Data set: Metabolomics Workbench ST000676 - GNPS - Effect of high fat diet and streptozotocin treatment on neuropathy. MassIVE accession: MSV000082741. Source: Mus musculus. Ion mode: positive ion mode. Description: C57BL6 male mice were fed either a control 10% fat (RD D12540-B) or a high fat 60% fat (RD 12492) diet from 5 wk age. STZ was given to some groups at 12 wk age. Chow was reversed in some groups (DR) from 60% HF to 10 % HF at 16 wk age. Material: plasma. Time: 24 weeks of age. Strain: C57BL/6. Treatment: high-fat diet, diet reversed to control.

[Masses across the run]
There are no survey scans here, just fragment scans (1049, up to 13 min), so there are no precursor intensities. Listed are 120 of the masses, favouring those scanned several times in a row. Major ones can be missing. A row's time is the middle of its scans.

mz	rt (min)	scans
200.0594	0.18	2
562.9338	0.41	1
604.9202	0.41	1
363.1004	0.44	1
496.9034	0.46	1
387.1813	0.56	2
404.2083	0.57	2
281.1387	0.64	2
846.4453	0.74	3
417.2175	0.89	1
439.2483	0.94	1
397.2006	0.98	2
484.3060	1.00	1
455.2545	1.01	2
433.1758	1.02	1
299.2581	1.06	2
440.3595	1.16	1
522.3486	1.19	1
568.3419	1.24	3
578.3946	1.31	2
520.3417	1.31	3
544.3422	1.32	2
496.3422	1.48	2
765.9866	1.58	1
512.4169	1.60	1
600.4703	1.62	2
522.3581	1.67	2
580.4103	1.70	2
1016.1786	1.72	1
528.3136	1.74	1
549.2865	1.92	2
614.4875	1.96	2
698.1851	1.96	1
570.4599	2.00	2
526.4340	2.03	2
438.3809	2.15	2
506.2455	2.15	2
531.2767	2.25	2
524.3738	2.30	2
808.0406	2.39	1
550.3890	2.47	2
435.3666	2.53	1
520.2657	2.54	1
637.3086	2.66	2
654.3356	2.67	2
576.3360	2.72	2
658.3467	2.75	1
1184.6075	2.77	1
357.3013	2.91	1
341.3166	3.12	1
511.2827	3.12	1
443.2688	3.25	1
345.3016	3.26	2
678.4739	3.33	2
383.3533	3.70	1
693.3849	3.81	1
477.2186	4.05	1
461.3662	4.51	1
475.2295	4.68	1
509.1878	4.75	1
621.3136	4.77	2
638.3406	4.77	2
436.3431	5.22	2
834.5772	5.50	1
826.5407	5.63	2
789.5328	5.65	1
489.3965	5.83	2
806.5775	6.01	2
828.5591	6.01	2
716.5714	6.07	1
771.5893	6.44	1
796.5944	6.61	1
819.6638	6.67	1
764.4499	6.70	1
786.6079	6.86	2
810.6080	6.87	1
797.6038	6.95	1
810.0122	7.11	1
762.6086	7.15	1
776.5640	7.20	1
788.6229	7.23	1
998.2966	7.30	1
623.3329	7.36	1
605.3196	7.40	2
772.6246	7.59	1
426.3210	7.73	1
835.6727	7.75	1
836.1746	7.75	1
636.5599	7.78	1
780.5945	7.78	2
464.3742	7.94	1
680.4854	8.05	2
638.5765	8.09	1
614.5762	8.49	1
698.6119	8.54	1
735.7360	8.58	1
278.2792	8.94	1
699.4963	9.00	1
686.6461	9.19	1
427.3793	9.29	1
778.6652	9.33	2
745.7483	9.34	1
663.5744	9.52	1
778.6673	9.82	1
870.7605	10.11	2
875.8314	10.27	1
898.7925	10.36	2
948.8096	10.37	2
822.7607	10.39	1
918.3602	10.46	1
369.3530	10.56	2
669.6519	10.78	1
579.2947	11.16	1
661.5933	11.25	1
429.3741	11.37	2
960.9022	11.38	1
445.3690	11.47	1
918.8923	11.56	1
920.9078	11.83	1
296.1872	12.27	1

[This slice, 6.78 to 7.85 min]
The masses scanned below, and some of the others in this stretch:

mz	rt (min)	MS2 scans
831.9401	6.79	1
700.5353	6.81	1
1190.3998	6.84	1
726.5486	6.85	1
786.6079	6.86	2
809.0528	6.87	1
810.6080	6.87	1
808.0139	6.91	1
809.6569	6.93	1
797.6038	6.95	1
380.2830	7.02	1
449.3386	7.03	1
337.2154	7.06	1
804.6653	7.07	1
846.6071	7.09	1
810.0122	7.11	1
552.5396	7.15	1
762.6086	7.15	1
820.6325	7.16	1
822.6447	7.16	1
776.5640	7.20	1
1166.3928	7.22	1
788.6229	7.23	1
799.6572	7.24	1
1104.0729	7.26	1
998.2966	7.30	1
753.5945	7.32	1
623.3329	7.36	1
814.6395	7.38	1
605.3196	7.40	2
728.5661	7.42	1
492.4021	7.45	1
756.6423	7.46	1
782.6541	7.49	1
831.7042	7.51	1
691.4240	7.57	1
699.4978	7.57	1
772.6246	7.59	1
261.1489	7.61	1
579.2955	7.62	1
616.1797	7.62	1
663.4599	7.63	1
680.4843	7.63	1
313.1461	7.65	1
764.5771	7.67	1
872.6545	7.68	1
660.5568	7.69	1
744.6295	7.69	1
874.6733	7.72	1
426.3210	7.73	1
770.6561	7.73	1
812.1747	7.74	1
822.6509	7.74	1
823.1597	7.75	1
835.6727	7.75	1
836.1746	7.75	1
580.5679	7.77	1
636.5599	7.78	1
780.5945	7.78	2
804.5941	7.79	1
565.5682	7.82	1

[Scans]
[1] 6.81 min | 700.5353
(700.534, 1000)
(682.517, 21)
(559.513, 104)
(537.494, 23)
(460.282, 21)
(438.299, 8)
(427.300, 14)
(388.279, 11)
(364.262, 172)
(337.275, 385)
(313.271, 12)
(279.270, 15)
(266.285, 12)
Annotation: Level 3: related to PE O-34:4, with +H2 (+2.0157 Da). That gives C39H74NO7P ([M+H]+). Probably two more hydrogens (a reduced form); the site is not known. The scaffold is a hypothesis.
Peak formulas, by exact mass: 700.534: precursor; 559.513: C37H67O3+; 438.299: C21H45NO6P+; 313.271: C19H37O3+; 279.270: C19H35O+; 266.285: C18H36N+

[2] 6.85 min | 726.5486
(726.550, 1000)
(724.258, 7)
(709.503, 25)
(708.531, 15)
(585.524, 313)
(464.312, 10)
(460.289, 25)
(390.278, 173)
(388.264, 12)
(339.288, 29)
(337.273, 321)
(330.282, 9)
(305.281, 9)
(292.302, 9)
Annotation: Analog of PE O-34:3; mass difference +26.0157, +C2H2. Formula C41H76NO7P, [M+H]+. The link is tentative.
Peak formulas, by exact mass: 726.550: precursor; 708.531: C41H75NO6P+; 585.524: C39H69O3+; 464.312: C23H47NO6P+; 339.288: C21H39O3+; 292.302: C20H38N+

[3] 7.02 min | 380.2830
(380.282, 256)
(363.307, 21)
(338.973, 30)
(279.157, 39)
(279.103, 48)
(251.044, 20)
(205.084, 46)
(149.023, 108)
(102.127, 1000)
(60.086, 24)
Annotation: Ranked ion formulas (unconfirmed): C22H38NO4+ 0.67. The first would be C22H37NO4 as [M+H]+. Under C22H38NO4+: fragment formulas: 205.084 C12H13O3+, 149.023 C8H5O3+, 102.127 C6H16N+.

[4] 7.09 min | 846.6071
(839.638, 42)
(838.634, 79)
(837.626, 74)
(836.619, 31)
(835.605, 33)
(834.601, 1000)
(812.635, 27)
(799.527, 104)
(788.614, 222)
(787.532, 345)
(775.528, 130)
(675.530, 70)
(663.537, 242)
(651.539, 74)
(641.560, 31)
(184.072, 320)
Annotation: Ion formula probably C47H86NNaO8P+.
Peak formulas, by exact mass: 775.528: C43H77NaO8P+

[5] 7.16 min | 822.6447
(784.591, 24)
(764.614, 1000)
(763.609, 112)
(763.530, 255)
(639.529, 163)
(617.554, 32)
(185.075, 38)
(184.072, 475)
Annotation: Likely the lipid PC O-40:5 (C48H88NO7P, [M+H]+).
Peak formulas, by exact mass: 184.072: C5H15NO4P+

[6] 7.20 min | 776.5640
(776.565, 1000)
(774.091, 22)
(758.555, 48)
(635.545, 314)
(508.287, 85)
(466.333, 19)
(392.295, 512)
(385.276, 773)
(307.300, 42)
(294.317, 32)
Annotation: Tentatively the lipid PE O-40:7 (C45H78NO7P, [M+H]+).
Peak formulas, by exact mass: 776.565: precursor; 307.300: C21H39O+; 294.317: C20H40N+

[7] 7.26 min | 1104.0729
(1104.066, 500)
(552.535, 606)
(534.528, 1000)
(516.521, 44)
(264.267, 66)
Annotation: Ion formula probably C70H139N2O6+. Some main peaks are unassigned, so the spectrum may be mixed.

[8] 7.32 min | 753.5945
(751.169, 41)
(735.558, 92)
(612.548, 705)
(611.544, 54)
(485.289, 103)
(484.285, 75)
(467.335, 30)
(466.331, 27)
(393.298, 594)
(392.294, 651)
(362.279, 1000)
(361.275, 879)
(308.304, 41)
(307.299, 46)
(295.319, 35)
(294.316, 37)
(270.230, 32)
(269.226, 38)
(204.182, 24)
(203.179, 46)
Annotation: Ranked ion formulas (unconfirmed): C43H82N2O6P+ 0.08.

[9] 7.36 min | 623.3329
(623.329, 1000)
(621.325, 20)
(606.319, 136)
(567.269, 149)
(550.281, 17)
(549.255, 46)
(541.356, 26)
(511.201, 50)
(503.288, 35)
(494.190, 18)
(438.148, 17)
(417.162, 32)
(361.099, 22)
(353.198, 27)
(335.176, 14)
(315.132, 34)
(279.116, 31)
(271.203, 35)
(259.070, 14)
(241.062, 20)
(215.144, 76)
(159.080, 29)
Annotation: Ion formula probably C33H53O7P2+. This ion alone may not settle the call.
Peak formulas, by exact mass: 549.255: C29H43O6P2+; 511.201: C25H37O7P2+; 417.162: C19H31O6P2+; 361.099: C15H23O6P2+; 271.203: C19H27O+; 215.144: C15H19O+; 159.080: C11H11O+

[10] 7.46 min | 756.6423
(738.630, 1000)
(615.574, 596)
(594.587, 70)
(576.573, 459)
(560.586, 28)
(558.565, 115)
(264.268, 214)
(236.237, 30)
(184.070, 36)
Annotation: Ion formula C44H86NO8+; adduct and structure open. Likely class: Sphingolipids.
Peak formulas, by exact mass: 615.574: C41H75O3+; 576.573: C38H74NO2+; 558.565: C38H72NO+; 264.268: C18H34N+

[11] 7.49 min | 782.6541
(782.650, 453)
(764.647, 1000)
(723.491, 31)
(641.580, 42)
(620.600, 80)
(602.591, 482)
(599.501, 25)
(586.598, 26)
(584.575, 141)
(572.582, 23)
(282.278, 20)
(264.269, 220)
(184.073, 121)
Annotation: Ion formula C46H88NO8+; adduct and structure open.

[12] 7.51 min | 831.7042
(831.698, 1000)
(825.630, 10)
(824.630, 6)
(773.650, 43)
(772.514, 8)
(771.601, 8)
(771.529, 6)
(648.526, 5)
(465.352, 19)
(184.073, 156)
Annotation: Likely the lipid SM 42:1;O3 (C47H95N2O7P, [M+H]+). A better scan would help confirm this.
Peak formulas, by exact mass: 831.698: precursor; 773.650: C44H90N2O6P+; 184.073: C5H15NO4P+

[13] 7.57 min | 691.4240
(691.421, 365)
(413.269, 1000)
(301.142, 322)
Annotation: Ion formula probably C40H60NaO8+.

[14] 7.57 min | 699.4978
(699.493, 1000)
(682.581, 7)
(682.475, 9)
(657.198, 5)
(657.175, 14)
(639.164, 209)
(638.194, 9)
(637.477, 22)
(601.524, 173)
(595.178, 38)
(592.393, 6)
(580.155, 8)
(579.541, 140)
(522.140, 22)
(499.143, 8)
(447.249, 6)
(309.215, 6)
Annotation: Ion formula probably C37H73NaO8P+. A better scan would help confirm this.

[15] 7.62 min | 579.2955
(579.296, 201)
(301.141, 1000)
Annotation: Ion formula probably C32H44NaO8+.

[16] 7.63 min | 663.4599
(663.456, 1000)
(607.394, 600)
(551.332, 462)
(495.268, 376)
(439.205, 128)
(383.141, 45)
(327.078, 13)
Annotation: [M+H]+ of Tris(2,4-di-tert-butylphenyl)phosphate (C42H63O4P); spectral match. CC(C)(C)c1ccc(OP(=O)(Oc2ccc(C(C)(C)C)cc2C(C)(C)C)Oc2ccc(C(C)(C)C)cc2C(C)(C)C)c(C(C)(C)C)c1. (Organic phosphoric acids and derivatives).
Peak formulas, by exact mass: 663.456: precursor; 607.394: C38H56O4P+; 551.332: C34H48O4P+; 495.268: C30H40O4P+; 439.205: C26H32O4P+; 383.141: C22H24O4P+

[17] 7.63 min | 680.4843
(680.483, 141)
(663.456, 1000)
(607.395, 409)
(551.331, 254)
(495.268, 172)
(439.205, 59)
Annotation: Elutes with scan 16, and the two masses fit one molecule, C42H63O4P, as [M+H]+ there and [M+NH4]+ here. Likely Tris(2,4-di-tert-butylphenyl)phosphate, CC(C)(C)c1ccc(OP(=O)(Oc2ccc(C(C)(C)C)cc2C(C)(C)C)Oc2ccc(C(C)(C)C)cc2C(C)(C)C)c(C(C)(C)C)c1 (C42H63O4P, [M+NH4]+). Likely class: Organic phosphoric acids and derivatives.
Candidates for C42H63O4P [M+NH4]+, with the chance of each: Tris(2,4-di-tert-butylphenyl)phosphate, CC(C)(C)c1ccc(OP(=O)(Oc2ccc(C(C)(C)C)cc2C(C)(C)C)Oc2ccc(C(C)(C)C)cc2C(C)(C)C)c(C(C)(C)C)c1: 73%; tris(3,5-ditert-butylphenyl) phosphate, CC(C)(C)c1cc(OP(=O)(Oc2cc(C(C)(C)C)cc(C(C)(C)C)c2)Oc2cc(C(C)(C)C)cc(C(C)(C)C)c2)cc(C(C)(C)C)c1: 4%; something else: 23%
Peak formulas, by exact mass: 680.483: precursor; 663.456: C42H64O4P+; 607.395: C38H56O4P+; 551.331: C34H48O4P+; 495.268: C30H40O4P+; 439.205: C26H32O4P+

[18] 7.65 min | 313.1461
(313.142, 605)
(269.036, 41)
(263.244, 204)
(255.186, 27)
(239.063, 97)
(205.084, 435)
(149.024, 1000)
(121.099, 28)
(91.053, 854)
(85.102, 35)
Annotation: Likely Benzyl butyl phthalate, CCCCOC(=O)c1ccccc1C(=O)OCc1ccccc1 or a close isomer (C19H20O4, [M+H]+). Likely class: Benzene and substituted derivatives. A better scan would help confirm this.
Peak formulas, by exact mass: 313.142: precursor; 149.024: C8H5O3+; 91.053: C7H7+

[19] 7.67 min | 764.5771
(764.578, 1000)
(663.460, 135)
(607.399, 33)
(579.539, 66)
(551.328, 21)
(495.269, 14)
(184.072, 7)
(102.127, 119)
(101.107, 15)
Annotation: Small ions: 102.127 C6H16N+, 101.107 C5H13N2+.

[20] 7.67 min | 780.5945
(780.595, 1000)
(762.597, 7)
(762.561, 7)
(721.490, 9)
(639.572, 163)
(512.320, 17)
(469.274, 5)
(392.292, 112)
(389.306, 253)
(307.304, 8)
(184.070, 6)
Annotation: Tentatively the lipid PE O-40:5 (C45H82NO7P, [M+H]+).
Peak formulas, by exact mass: 780.595: precursor; 639.572: C43H75O3+; 389.306: C25H41O3+

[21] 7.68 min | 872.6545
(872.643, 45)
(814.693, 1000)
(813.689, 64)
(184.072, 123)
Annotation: Ion formula probably C50H92NNaO7P+. Some main peaks are unassigned, so the spectrum may be mixed.

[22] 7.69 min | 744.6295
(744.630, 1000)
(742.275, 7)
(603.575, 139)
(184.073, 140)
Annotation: Ion formula probably C43H87NO6P+.
Peak formulas, by exact mass: 744.630: precursor; 603.575: C40H75O3+; 184.073: C5H15NO4P+

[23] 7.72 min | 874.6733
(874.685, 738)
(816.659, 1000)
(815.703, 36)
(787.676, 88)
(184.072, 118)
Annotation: Ion formula probably C52H93NO7P+.
Peak formulas, by exact mass: 816.659: C50H91NO5P+; 184.072: C5H15NO4P+

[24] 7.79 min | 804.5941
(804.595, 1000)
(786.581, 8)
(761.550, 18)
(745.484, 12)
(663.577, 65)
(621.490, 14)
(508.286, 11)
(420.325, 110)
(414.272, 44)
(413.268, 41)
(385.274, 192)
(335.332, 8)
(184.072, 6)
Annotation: Likely the lipid PE O-42:7 (C47H82NO7P, [M+H]+).
Peak formulas, by exact mass: 804.595: precursor; 786.581: C47H81NO6P+; 761.550: C45H78O7P+; 508.286: C27H43NO6P+; 335.332: C23H43O+

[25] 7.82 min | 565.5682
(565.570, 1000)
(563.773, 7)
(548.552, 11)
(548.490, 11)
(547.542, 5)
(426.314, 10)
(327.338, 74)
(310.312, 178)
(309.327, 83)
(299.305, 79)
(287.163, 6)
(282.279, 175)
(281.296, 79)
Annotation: Likely N-[2-(hexadecanoylamino)ethyl]octadecanamide, CCCCCCCCCCCCCCCCCC(=O)NCCNC(=O)CCCCCCCCCCCCCCC or a close isomer (C36H72N2O2, [M+H]+). Likely class: Fatty Acyls.
Peak formulas, by exact mass: 565.570: precursor; 327.338: C20H43N2O+; 310.312: C20H40NO+; 309.327: C20H41N2+; 299.305: C18H39N2O+; 282.279: C18H36NO+; 281.296: C18H37N2+

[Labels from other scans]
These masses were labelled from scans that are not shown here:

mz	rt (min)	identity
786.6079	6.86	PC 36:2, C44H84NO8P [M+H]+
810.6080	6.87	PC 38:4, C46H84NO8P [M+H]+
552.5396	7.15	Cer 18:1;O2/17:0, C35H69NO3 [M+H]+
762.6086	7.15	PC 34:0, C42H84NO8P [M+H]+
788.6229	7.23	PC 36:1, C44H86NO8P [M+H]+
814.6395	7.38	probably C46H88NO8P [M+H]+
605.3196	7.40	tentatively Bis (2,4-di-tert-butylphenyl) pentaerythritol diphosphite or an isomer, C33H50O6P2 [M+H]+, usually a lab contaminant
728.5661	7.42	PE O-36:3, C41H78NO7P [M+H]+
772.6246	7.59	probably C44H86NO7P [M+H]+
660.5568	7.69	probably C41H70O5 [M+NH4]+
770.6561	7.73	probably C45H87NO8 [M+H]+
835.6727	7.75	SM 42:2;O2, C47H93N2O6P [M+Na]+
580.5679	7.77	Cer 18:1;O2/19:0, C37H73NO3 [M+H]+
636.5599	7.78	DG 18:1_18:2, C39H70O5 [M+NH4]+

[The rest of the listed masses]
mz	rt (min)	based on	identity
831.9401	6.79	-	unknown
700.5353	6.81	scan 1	probably C39H74NO7P [M+H]+
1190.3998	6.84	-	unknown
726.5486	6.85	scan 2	probably C41H76NO7P [M+H]+
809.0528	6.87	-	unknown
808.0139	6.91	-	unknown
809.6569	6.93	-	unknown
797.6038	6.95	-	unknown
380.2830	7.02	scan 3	unknown
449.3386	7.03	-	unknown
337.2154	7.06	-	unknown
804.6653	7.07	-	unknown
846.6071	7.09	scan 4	tentatively C47H86NNaO8P+
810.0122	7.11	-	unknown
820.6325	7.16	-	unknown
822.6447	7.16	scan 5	likely PC O-40:5, C48H88NO7P [M+H]+
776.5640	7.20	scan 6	tentatively PE O-40:7, C45H78NO7P [M+H]+
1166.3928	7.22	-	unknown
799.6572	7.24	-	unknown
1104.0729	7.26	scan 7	tentatively C70H139N2O6+ (the spectrum may be mixed)
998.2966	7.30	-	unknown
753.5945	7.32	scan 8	unknown
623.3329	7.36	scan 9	tentatively C33H53O7P2+
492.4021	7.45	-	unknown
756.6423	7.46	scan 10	C44H86NO8+
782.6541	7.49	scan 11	probably C46H88NO8+
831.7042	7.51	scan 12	likely SM 42:1;O3, C47H95N2O7P [M+H]+
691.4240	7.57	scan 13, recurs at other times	tentatively C40H60NaO8+ (perhaps background, or a peak's tail)
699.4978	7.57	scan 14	tentatively C37H73NaO8P+
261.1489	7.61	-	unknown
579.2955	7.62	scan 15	tentatively C32H44NaO8+
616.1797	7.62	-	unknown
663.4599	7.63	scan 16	putatively Tris(2,4-di-tert-butylphenyl)phosphate, C42H63O4P [M+H]+, usually a lab contaminant
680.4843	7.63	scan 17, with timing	probably [M+NH4]+ of the molecule that gives 663.4599 (putatively Tris(2,4-di-tert-butylphenyl)phosphate), usually a lab contaminant
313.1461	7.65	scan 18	likely Benzyl butyl phthalate or an isomer, C19H20O4 [M+H]+, usually a lab contaminant
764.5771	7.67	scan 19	unknown
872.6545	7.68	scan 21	tentatively C50H92NNaO7P+ (the spectrum may be mixed)
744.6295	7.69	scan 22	tentatively C43H87NO6P+
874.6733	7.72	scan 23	tentatively C52H93NO7P+
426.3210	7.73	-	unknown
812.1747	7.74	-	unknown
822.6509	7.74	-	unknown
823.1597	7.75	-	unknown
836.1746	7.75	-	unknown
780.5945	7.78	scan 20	tentatively PE O-40:5, C45H82NO7P [M+H]+
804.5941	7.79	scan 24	likely PE O-42:7, C47H82NO7P [M+H]+
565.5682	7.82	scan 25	likely N-[2-(hexadecanoylamino)ethyl]octadecanamide or an isomer, C36H72N2O2 [M+H]+, usually a lab contaminant

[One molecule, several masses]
- At 7.63 min, 2 masses probably come from one molecule, putatively Tris(2,4-di-tert-butylphenyl)phosphate (C42H63O4P), usually a lab contaminant: 663.4599 [M+H]+ and 680.4843 [M+NH4]+.